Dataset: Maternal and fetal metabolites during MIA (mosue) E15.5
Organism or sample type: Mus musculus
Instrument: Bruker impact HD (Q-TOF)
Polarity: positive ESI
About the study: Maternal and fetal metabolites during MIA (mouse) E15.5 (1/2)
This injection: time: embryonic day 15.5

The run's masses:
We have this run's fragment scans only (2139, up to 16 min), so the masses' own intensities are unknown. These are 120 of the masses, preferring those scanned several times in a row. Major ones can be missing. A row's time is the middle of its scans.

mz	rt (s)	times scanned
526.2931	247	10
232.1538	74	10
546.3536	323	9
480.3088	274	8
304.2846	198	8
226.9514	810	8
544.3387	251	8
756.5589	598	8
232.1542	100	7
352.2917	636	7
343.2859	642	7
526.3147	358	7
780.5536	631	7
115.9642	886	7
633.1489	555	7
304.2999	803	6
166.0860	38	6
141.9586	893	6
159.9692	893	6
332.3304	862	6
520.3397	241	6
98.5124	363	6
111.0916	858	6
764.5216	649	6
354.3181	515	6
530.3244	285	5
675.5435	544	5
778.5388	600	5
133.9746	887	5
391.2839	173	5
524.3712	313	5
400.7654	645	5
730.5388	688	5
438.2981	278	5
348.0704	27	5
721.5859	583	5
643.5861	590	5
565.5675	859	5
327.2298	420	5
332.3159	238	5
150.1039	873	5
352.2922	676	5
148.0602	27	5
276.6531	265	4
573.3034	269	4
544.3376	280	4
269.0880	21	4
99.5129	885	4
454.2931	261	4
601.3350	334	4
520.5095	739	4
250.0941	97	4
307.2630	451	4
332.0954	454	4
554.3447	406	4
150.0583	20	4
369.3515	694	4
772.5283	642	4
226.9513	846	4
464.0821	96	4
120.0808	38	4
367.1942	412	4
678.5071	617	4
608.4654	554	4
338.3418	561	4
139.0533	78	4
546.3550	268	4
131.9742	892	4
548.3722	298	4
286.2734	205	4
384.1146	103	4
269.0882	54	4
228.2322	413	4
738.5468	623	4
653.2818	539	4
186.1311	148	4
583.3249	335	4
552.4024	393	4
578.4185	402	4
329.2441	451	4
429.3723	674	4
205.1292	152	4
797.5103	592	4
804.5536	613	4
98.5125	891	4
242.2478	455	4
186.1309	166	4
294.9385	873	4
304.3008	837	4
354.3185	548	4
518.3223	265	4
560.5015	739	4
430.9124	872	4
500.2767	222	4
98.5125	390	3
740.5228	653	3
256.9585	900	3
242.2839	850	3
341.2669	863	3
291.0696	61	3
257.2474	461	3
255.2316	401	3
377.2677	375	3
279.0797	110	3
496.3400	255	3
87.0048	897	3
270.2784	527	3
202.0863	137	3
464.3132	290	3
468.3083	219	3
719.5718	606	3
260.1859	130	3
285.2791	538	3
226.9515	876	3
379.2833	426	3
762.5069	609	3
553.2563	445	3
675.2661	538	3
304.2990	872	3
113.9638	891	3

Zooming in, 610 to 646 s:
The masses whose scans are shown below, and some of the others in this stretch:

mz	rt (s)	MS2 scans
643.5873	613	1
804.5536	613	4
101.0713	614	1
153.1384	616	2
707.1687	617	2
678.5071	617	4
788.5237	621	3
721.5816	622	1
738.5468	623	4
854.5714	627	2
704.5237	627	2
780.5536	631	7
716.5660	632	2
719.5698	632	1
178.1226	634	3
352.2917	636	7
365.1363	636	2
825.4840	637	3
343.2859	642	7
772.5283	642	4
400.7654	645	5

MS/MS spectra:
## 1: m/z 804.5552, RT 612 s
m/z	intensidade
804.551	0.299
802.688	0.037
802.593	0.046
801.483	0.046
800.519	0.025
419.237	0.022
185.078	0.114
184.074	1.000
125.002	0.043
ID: Level 3: PC 38:7 | C46H78NO8P | [M+H]+.

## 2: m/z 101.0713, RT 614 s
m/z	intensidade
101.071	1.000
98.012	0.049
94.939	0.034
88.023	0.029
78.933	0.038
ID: Tentative composition C4H9N2O+.

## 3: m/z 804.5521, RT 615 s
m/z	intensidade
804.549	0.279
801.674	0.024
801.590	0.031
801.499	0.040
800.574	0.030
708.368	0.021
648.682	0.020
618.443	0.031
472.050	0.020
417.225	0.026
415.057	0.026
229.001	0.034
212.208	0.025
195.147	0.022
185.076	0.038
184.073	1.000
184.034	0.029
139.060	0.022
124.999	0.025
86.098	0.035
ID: PC 38:7, C46H78NO8P, [M+H]+; phosphatidylcholine by its class-specific fragments.
Annotated peaks:
  184.073 = C5H15NO4P+
  804.549 = C46H79NO8P+ precursor

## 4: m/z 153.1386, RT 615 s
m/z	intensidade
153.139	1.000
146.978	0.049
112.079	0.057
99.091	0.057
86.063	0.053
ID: Ion formula C9H17N2+; adduct and structure open.

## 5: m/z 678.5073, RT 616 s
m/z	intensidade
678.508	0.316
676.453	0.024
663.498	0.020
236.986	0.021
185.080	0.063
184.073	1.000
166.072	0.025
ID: phosphatidylcholine; PC 28:0; C36H72NO8P; [M+H]+.
Annotated peaks:
  184.073 = C5H15NO4P+
  185.080 = C9H13O4+
  678.508 = C36H73NO8P+ precursor

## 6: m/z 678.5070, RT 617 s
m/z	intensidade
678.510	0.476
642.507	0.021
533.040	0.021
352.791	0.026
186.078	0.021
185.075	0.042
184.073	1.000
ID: Fragments are those of a phosphatidylcholine. Mass fits PC 28:0, C36H72NO8P, as [M+H]+.
Annotated peaks:
  184.073 = C5H15NO4P+

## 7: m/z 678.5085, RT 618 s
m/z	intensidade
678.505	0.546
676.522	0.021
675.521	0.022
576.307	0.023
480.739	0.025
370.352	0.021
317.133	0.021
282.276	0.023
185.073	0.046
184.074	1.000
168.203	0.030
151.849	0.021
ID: [M+H]+ of PC 28:0, C36H72NO8P (rule-based lipid annotation).
Annotated peaks:
  184.074 = C5H15NO4P+
  678.505 = C36H73NO8P+ precursor

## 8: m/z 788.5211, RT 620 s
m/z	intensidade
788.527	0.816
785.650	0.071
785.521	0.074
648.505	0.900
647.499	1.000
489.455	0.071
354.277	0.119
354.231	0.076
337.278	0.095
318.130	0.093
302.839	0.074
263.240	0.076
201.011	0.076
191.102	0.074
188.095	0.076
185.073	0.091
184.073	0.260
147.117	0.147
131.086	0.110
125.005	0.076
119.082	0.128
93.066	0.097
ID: Losses from the precursor: C2H8NO4P to 647.499. Fragments with one fitting formula: 147.117 C11H15+, 131.086 C10H11+.

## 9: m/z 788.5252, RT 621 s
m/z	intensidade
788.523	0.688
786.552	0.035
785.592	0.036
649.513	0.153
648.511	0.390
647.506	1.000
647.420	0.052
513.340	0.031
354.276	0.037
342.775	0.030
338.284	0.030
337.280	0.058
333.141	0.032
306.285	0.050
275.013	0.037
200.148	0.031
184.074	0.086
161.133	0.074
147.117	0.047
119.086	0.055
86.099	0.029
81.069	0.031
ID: Ion formula C45H75NO8P+; adduct and structure open.

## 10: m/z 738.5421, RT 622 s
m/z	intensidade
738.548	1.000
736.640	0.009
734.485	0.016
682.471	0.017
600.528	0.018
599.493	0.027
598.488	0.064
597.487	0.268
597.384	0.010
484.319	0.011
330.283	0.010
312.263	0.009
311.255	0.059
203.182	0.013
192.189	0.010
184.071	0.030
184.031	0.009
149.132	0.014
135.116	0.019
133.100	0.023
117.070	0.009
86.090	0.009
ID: Fragments with one fitting formula: 149.132 C11H17+, 135.116 C10H15+, 133.100 C10H13+. Tentative formulas, best first: C40H78NNaO7P+ 0.08.

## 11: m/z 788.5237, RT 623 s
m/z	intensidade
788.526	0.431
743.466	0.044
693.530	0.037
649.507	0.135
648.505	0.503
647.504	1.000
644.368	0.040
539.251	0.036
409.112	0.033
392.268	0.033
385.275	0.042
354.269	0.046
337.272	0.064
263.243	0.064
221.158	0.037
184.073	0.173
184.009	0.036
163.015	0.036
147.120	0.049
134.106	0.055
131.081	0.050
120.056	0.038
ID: Ion formula C45H75NO8P+; adduct and structure open. Class: Glycerophospholipids.
Annotated peaks:
  184.073 = C5H15NO4P+
  337.272 = C21H37O3+
  647.504 = C43H67O4+
  743.466 = C43H68O8P+ loss of C2H7N
  788.526 = C45H75NO8P+ precursor

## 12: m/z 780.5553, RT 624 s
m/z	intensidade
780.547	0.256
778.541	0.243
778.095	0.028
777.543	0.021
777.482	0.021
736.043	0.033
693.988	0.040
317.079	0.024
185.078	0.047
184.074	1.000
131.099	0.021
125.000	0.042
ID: Tentative composition C42H80NNaO8P+. This ion alone may not settle the call.

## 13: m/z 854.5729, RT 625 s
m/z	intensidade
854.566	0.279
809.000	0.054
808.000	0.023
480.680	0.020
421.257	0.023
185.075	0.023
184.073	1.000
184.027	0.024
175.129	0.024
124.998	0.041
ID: [M+H]+ of PC 42:10, C50H80NO8P (rule-based lipid annotation). Only the total of carbons and double bonds is known.
Annotated peaks:
  184.073 = C5H15NO4P+
  854.566 = C50H81NO8P+ precursor

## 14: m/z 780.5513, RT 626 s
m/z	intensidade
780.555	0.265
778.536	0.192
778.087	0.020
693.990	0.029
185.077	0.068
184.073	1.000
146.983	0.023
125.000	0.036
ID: Ion C44H79NO8P+, likely [M+H]+ of C44H78NO8P; structure open. Class: Glycerophospholipids.
Annotated peaks:
  184.073 = C5H15NO4P+
  780.555 = C44H79NO8P+ precursor

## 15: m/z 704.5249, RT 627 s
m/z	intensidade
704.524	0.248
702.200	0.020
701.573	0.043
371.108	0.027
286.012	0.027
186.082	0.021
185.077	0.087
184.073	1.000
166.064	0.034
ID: PC 30:1, C38H74NO8P, [M+H]+; phosphatidylcholine by its class-specific fragments.
Annotated peaks:
  184.073 = C5H15NO4P+
  704.524 = C38H75NO8P+ precursor

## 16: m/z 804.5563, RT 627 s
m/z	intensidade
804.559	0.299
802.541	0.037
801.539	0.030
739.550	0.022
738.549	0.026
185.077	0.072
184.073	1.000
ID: Lipid: PC 38:7 (C46H78NO8P, [M+H]+).
Annotated peaks:
  184.073 = C5H15NO4P+
  804.559 = C46H79NO8P+ precursor

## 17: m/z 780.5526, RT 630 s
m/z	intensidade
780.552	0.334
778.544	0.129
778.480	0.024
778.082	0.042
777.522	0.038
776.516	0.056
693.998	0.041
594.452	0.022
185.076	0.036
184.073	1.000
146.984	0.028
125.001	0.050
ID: Ion C44H79NO8P+, likely [M+H]+ of C44H78NO8P; structure open. Class: Glycerophospholipids.
Annotated peaks:
  184.073 = C5H15NO4P+
  780.552 = C44H79NO8P+ precursor

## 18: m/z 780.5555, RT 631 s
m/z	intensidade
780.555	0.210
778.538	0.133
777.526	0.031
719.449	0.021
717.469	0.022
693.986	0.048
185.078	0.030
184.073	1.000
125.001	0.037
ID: Tentative composition C42H80NNaO8P+. This ion alone may not settle the call.

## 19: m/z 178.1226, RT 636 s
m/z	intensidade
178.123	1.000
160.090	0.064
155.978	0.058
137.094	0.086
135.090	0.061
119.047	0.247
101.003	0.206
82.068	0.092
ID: Ion formula C11H16NO+; adduct and structure open. This scan alone may not settle the call.

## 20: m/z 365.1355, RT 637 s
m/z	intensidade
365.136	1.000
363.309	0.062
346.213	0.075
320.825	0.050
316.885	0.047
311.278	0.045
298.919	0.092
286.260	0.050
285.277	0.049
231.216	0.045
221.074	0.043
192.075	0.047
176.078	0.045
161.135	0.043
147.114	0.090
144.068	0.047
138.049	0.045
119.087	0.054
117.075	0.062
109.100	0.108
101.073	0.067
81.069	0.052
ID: Tentative composition C20H22NaO5+.

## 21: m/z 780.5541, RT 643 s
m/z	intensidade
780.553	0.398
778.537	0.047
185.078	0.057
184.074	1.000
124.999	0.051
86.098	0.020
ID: PC 36:5, C44H78NO8P, [M+H]+; phosphatidylcholine by its class-specific fragments.
Annotated peaks:
  124.999 = C2H6O4P+
  780.553 = C44H79NO8P+ precursor

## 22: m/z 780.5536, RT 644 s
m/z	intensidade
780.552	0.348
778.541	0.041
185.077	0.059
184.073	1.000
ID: [M+H]+ of PC 36:5, C44H78NO8P (rule-based lipid annotation).
Annotated peaks:
  184.073 = C5H15NO4P+
  780.552 = C44H79NO8P+ precursor

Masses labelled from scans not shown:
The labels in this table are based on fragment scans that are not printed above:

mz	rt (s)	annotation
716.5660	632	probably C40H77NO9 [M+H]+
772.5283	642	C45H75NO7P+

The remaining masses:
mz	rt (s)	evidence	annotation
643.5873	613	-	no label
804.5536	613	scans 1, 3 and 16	PC 38:7, C46H78NO8P [M+H]+
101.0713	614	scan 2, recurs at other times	tentatively C4H9N2O+ (perhaps background, or a peak's tail)
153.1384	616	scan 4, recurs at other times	probably C9H17N2+ (perhaps background, or a peak's tail)
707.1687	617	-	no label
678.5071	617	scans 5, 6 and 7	PC 28:0, C36H72NO8P [M+H]+
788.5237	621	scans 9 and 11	probably C45H75NO8P+
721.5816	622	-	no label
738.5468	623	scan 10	no label
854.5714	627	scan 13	PC 42:10, C50H80NO8P [M+H]+
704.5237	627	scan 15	PC 30:1, C38H74NO8P [M+H]+
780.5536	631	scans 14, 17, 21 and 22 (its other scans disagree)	PC 36:5, C44H78NO8P [M+H]+
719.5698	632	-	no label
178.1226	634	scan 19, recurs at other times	probably C11H16NO+ (perhaps background, or a peak's tail)
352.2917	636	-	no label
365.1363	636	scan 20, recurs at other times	tentatively C20H22NaO5+ (perhaps background, or a peak's tail)
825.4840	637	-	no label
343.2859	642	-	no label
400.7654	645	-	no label